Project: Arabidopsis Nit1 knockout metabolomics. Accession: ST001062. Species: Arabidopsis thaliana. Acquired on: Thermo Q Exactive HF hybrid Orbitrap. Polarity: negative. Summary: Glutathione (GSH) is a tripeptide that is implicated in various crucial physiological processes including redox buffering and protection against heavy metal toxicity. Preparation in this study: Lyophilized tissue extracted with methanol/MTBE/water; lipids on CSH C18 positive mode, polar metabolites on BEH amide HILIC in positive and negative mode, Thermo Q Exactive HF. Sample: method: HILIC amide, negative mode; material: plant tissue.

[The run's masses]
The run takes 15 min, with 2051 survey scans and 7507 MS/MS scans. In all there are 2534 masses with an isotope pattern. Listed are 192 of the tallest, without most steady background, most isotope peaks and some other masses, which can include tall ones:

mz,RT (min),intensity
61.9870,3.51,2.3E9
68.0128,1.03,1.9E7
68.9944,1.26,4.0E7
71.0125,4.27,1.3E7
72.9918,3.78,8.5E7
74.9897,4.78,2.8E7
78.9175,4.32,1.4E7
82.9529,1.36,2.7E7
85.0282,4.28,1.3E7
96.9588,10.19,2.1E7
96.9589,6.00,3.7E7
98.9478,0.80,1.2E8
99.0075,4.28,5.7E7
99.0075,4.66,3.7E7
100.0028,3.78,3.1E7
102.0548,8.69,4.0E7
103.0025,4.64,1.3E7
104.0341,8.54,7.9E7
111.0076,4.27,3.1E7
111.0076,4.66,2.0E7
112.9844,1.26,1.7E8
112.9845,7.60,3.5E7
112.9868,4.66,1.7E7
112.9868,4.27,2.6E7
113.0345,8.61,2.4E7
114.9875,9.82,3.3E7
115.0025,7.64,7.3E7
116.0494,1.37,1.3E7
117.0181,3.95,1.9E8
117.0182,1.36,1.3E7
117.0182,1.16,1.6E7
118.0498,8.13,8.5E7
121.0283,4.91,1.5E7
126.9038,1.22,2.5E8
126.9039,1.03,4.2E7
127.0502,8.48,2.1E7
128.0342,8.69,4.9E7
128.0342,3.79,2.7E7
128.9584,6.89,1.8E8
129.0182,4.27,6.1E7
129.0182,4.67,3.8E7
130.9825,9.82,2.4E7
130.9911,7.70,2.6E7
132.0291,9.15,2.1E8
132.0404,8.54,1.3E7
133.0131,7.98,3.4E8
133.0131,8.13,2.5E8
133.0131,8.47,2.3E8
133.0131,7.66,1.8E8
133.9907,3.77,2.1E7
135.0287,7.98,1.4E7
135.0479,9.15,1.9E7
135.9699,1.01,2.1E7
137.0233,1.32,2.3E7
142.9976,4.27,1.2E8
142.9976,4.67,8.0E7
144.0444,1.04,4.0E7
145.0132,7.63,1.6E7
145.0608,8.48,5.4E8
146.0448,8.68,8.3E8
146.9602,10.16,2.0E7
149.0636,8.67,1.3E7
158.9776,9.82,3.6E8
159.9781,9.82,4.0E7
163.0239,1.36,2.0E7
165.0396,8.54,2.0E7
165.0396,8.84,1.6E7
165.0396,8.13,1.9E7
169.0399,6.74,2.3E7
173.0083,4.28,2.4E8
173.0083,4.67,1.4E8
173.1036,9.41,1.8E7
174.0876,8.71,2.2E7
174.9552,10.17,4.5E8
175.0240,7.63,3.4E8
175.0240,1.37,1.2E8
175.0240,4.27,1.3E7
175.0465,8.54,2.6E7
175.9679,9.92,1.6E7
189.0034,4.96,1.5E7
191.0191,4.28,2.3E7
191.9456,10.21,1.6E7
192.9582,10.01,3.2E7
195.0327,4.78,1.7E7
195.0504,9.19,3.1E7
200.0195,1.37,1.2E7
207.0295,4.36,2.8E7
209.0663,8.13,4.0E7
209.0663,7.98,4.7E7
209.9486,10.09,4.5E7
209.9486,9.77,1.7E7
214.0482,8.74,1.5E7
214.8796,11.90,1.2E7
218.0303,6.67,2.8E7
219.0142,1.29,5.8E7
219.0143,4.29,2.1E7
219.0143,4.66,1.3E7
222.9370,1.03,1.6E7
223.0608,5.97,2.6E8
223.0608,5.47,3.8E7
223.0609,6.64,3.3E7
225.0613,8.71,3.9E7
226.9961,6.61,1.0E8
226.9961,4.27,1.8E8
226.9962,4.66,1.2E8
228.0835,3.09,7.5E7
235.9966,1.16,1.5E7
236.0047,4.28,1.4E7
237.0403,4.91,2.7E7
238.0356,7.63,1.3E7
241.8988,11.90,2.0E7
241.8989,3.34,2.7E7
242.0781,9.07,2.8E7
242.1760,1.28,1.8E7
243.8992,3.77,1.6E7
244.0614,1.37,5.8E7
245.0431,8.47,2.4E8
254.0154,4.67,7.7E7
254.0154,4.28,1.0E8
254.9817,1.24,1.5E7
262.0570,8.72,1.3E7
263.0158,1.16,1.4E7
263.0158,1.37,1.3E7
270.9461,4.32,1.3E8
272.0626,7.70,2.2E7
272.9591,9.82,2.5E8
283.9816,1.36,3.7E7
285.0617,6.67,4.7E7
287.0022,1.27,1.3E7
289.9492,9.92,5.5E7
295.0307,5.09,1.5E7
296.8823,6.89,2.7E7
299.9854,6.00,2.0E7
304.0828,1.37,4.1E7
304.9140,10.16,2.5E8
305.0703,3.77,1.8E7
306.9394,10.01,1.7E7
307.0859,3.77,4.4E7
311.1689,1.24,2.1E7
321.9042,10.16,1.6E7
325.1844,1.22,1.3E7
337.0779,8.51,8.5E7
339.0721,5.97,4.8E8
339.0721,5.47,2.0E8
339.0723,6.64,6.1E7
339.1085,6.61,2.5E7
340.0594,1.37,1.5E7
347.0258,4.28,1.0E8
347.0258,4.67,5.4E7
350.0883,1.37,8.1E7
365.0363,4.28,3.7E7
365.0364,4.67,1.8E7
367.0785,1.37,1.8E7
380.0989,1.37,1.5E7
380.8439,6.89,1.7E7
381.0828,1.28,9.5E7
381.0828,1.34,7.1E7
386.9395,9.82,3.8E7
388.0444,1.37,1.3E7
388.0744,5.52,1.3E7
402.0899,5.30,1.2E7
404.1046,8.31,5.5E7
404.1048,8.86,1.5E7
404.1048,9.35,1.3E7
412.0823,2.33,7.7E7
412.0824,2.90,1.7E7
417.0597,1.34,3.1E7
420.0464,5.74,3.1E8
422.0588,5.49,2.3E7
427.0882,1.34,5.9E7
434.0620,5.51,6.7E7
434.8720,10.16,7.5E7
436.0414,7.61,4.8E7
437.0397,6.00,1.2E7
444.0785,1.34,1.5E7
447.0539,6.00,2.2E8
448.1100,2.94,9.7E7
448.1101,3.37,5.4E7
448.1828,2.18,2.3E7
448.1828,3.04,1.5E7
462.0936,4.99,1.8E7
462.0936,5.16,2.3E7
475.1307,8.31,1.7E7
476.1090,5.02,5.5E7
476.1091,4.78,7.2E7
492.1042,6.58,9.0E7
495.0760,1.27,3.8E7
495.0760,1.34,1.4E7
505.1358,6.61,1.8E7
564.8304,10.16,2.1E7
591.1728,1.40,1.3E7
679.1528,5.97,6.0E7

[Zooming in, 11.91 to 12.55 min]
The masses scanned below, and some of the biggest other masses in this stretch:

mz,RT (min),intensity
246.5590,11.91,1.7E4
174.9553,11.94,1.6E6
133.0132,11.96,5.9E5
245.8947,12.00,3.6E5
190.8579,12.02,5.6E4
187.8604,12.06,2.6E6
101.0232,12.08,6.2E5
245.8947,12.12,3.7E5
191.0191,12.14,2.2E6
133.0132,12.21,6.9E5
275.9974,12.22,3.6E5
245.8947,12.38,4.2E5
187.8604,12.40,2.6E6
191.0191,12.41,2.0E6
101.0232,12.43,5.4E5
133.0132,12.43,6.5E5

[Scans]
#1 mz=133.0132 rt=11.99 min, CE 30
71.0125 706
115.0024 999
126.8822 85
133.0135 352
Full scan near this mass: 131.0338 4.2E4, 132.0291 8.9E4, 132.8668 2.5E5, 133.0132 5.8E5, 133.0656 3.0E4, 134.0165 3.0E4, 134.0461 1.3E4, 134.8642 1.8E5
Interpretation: Tentative composition C4H5O5-. (p = 0.66).
Peak formulas, by exact mass: m/z 71.0125 C3H3O2- (loss of CH2O3) | m/z 115.0024 C4H3O4- (loss of H2O) | m/z 133.0135 C4H5O5- precursor

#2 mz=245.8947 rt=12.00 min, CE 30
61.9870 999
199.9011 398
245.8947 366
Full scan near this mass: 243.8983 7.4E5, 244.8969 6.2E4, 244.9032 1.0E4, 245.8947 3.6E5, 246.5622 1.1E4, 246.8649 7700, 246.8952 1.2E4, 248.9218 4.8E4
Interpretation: Likely inorganic or metal-containing ion. (p = 0.65)

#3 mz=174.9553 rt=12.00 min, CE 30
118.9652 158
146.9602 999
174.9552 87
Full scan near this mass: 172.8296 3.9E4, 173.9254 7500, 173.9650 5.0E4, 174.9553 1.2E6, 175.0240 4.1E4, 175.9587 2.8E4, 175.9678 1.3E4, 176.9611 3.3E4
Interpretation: Likely inorganic or metal-containing ion. (p = 0.80)

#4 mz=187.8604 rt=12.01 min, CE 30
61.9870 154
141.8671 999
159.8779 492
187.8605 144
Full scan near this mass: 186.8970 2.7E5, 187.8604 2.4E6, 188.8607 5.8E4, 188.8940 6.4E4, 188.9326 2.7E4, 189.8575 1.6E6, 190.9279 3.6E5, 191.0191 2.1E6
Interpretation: Likely inorganic or metal-containing ion. (p = 0.80)

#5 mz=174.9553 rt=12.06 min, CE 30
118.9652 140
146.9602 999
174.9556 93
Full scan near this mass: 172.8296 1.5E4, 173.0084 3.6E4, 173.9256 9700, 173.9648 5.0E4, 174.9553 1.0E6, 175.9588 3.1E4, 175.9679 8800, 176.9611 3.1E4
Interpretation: Likely inorganic or metal-containing ion. (p = 0.80)

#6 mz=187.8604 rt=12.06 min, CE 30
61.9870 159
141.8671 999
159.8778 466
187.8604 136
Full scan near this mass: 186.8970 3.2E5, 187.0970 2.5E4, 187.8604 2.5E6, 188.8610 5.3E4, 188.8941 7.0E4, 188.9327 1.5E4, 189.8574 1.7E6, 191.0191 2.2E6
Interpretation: Likely inorganic or metal-containing ion. (p = 0.80)

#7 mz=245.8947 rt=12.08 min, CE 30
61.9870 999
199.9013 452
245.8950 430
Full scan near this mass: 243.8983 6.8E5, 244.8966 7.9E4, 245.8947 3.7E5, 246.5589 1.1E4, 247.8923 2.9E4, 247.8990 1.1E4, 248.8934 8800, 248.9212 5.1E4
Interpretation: Likely inorganic or metal-containing ion. This scan alone may not settle the call. (p = 0.77)

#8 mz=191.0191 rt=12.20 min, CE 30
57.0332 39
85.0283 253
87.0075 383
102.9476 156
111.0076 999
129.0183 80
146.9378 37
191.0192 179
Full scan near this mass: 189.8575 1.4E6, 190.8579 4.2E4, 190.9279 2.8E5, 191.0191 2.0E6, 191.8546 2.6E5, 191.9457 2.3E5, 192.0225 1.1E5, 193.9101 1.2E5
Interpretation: [M-H]-, C6H8O7, O=C(O)CC(O)(CC(=O)O)C(=O)O, Citric acid [level 2] Isomers are not excluded. Class: Organic acids and derivatives > Carboxylic acids and derivatives.
Peak formulas, by exact mass: m/z 57.0332 C3H5O- (loss of C3H2O6) | m/z 85.0283 C4H5O2- (loss of C2H2O5) | m/z 87.0075 C3H3O3- (loss of C3H4O4) | m/z 111.0076 C5H3O3- (loss of CH4O4) | m/z 129.0183 C5H5O4- (loss of CH2O3) | m/z 191.0192 C6H7O7- precursor

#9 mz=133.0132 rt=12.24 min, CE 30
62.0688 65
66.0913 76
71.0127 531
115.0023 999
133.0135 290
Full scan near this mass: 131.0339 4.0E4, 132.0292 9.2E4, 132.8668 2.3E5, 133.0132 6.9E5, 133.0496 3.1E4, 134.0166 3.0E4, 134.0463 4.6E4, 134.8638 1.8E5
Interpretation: The ion is C4H5O5-. (p = 1.00).
Peak formulas, by exact mass: m/z 71.0127 C3H3O2- (loss of CH2O3) | m/z 115.0023 C4H3O4- (loss of H2O) | m/z 133.0135 C4H5O5- precursor

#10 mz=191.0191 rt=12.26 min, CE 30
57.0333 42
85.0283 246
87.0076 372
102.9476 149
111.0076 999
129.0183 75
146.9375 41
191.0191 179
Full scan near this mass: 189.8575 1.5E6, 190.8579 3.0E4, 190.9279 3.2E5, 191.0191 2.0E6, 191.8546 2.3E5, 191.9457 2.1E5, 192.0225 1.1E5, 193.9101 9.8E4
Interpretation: Putatively Citric acid (C6H8O7, [M-H]-): O=C(O)CC(O)(CC(=O)O)C(=O)O. Compound class: Organic acids and derivatives > Carboxylic acids and derivatives.
Peak formulas, by exact mass: m/z 57.0333 C3H5O- (loss of C3H2O6) | m/z 85.0283 C4H5O2- (loss of C2H2O5) | m/z 87.0076 C3H3O3- (loss of C3H4O4) | m/z 111.0076 C5H3O3- (loss of CH4O4) | m/z 129.0183 C5H5O4- (loss of CH2O3) | m/z 191.0191 C6H7O7- precursor

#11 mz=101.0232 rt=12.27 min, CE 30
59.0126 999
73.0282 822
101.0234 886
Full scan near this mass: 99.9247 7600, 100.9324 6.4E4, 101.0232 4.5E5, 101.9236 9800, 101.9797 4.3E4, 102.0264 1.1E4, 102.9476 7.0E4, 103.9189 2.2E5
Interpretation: The ion is C4H5O3-. (p = 0.91).
Peak formulas, by exact mass: m/z 59.0126 C2H3O2- (loss of C2H2O) | m/z 73.0282 C3H5O2- (loss of CO) | m/z 101.0234 C4H5O3- precursor

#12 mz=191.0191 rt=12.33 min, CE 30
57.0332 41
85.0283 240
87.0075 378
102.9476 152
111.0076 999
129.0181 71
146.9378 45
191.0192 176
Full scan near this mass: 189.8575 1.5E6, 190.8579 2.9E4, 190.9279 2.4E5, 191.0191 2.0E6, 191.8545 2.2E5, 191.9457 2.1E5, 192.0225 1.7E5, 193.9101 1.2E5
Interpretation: [M-H]-, C6H8O7, O=C(O)C(O)(CC(=O)O)CC(=O)O, Citric acid [level 2]. Compound class: Carboxylic acids and derivatives.
Peak formulas, by exact mass: m/z 57.0332 C3H5O- (loss of C3H2O6) | m/z 85.0283 C4H5O2- (loss of C2H2O5) | m/z 87.0075 C3H3O3- (loss of C3H4O4) | m/z 111.0076 C5H3O3- (loss of CH4O4) | m/z 129.0181 C5H5O4- (loss of CH2O3) | m/z 191.0192 C6H7O7- precursor

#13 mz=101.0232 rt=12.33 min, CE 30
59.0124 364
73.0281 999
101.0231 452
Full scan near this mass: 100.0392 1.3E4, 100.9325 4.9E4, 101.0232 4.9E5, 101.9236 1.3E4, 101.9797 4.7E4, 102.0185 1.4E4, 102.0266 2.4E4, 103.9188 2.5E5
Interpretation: The ion is C4H5O3-. (p = 0.91).
Peak formulas, by exact mass: m/z 59.0124 C2H3O2- (loss of C2H2O) | m/z 73.0281 C3H5O2- (loss of CO) | m/z 101.0231 C4H5O3- precursor

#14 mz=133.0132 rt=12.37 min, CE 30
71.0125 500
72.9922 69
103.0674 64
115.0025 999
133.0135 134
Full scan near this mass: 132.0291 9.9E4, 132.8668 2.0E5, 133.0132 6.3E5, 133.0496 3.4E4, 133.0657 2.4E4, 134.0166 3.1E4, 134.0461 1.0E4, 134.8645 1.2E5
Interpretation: The ion is C4H5O5-. (p = 0.92).
Peak formulas, by exact mass: m/z 71.0125 C3H3O2- (loss of CH2O3) | m/z 72.9922 C2HO3- (loss of C2H4O2) | m/z 115.0025 C4H3O4- (loss of H2O) | m/z 133.0135 C4H5O5- precursor

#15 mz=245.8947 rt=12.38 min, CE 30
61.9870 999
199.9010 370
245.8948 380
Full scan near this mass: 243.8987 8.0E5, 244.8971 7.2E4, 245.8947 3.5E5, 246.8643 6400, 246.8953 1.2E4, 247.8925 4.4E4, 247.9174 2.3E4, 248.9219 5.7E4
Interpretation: Likely inorganic or metal-containing ion. This scan alone may not settle the call. (p = 0.78)

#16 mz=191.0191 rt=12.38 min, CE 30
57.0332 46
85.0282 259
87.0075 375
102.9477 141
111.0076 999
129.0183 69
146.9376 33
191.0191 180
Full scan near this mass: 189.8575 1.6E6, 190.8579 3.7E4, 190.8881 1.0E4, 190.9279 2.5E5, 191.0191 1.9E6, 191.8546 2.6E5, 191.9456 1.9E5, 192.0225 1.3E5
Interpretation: C6H8O7, seen as [M-H]-. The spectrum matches Citric acid, O=C(O)CC(O)(CC(=O)O)C(=O)O (MSI level 2). Compound class: Organic acids and derivatives / Carboxylic acids and derivatives.
Peak formulas, by exact mass: m/z 57.0332 C3H5O- (loss of C3H2O6) | m/z 85.0282 C4H5O2- (loss of C2H2O5) | m/z 87.0075 C3H3O3- (loss of C3H4O4) | m/z 111.0076 C5H3O3- (loss of CH4O4) | m/z 129.0183 C5H5O4- (loss of CH2O3) | m/z 191.0191 C6H7O7- precursor

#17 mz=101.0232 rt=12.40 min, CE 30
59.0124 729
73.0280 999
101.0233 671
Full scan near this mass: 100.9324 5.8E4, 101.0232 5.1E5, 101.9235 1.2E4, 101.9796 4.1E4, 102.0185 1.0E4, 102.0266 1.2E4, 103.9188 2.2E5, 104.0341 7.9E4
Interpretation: The ion is C4H5O3-. (p = 0.91).
Peak formulas, by exact mass: m/z 59.0124 C2H3O2- (loss of C2H2O) | m/z 73.0280 C3H5O2- (loss of CO) | m/z 101.0233 C4H5O3- precursor

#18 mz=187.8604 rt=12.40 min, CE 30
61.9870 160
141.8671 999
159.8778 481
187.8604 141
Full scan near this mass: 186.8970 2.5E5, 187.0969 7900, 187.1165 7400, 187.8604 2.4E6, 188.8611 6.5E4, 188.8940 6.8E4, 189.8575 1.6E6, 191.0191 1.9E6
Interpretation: Likely inorganic or metal-containing ion. (p = 0.80)

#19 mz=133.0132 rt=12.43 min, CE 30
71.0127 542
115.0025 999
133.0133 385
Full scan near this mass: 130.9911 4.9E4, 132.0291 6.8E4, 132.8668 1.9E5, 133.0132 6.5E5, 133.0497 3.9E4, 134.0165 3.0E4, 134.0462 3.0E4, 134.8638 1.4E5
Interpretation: The ion is C4H5O5-. (p = 0.92).
Peak formulas, by exact mass: m/z 71.0127 C3H3O2- (loss of CH2O3) | m/z 115.0025 C4H3O4- (loss of H2O) | m/z 133.0133 C4H5O5- precursor

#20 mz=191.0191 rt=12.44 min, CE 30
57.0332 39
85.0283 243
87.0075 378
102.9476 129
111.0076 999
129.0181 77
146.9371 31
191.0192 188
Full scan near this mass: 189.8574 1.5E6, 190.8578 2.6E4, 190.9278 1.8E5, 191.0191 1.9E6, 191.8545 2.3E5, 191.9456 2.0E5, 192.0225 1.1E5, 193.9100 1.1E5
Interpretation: [M-H]-, C6H8O7, O=C(O)CC(O)(CC(=O)O)C(=O)O, Citric acid [level 2]. Class: Organic acids and derivatives / Carboxylic acids and derivatives.
Peak formulas, by exact mass: m/z 57.0332 C3H5O- (loss of C3H2O6) | m/z 85.0283 C4H5O2- (loss of C2H2O5) | m/z 87.0075 C3H3O3- (loss of C3H4O4) | m/z 111.0076 C5H3O3- (loss of CH4O4) | m/z 129.0181 C5H5O4- (loss of CH2O3) | m/z 191.0192 C6H7O7- precursor

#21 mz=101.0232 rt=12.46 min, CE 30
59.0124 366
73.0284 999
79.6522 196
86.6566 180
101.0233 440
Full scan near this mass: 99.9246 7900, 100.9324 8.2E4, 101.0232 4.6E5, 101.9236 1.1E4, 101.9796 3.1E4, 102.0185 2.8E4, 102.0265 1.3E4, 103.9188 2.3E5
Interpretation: The ion is C4H5O3-. (p = 0.91).
Peak formulas, by exact mass: m/z 59.0124 C2H3O2- (loss of C2H2O) | m/z 73.0284 C3H5O2- (loss of CO) | m/z 101.0233 C4H5O3- precursor

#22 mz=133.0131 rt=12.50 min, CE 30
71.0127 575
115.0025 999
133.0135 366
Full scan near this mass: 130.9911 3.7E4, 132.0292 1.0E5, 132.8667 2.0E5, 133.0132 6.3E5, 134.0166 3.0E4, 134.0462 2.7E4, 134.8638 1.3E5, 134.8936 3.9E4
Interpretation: The ion is C4H5O5-. (p = 0.92).
Peak formulas, by exact mass: m/z 71.0127 C3H3O2- (loss of CH2O3) | m/z 115.0025 C4H3O4- (loss of H2O) | m/z 133.0135 C4H5O5- precursor

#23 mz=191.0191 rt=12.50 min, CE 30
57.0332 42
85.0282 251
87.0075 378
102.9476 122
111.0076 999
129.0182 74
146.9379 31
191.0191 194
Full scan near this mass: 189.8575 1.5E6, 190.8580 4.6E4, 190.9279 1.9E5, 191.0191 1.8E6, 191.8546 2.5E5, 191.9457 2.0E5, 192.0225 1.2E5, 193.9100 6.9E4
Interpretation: Neutral formula C6H8O7 ([M-H]-); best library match Citric acid, SMILES O=C(O)CC(O)(CC(=O)O)C(=O)O. A positional isomer or stereoisomer could give the same spectrum. Belongs to Organic acids and derivatives > Carboxylic acids and derivatives.
Peak formulas, by exact mass: m/z 57.0332 C3H5O- (loss of C3H2O6) | m/z 85.0282 C4H5O2- (loss of C2H2O5) | m/z 87.0075 C3H3O3- (loss of C3H4O4) | m/z 111.0076 C5H3O3- (loss of CH4O4) | m/z 129.0182 C5H5O4- (loss of CH2O3) | m/z 191.0191 C6H7O7- precursor

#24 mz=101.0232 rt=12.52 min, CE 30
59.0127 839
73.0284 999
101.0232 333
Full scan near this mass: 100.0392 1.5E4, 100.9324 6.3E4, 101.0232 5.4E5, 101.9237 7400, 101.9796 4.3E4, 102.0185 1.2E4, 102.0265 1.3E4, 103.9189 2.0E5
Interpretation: The ion is C4H5O3-. (p = 0.91).
Peak formulas, by exact mass: m/z 59.0127 C2H3O2- (loss of C2H2O) | m/z 73.0284 C3H5O2- (loss of CO) | m/z 101.0232 C4H5O3- precursor

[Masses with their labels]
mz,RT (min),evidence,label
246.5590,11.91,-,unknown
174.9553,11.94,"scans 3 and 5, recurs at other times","probably an inorganic or metal-containing ion (perhaps background, or a peak's tail)"
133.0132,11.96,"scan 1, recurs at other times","tentatively C4H5O5- (perhaps background, or a peak's tail)"
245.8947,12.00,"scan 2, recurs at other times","probably an inorganic or metal-containing ion (perhaps background, or a peak's tail)"
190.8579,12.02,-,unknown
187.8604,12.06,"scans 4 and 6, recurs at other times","probably an inorganic or metal-containing ion (perhaps background, or a peak's tail)"
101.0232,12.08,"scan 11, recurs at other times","C4H5O3- (perhaps background, or a peak's tail)"
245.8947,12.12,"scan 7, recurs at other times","probably an inorganic or metal-containing ion (perhaps background, or a peak's tail)"
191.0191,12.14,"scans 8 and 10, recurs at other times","putatively Citric acid, C6H8O7 [M-H]- (perhaps background, or a peak's tail)"
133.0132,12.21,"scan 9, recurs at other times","C4H5O5- (perhaps background, or a peak's tail)"
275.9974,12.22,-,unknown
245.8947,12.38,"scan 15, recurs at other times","probably an inorganic or metal-containing ion (perhaps background, or a peak's tail)"
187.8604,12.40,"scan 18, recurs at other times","probably an inorganic or metal-containing ion (perhaps background, or a peak's tail)"
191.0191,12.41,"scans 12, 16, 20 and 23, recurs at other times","putatively Citric acid, C6H8O7 [M-H]- (perhaps background, or a peak's tail)"
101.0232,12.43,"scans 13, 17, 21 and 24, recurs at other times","C4H5O3- (perhaps background, or a peak's tail)"
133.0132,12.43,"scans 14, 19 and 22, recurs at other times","C4H5O5- (perhaps background, or a peak's tail)"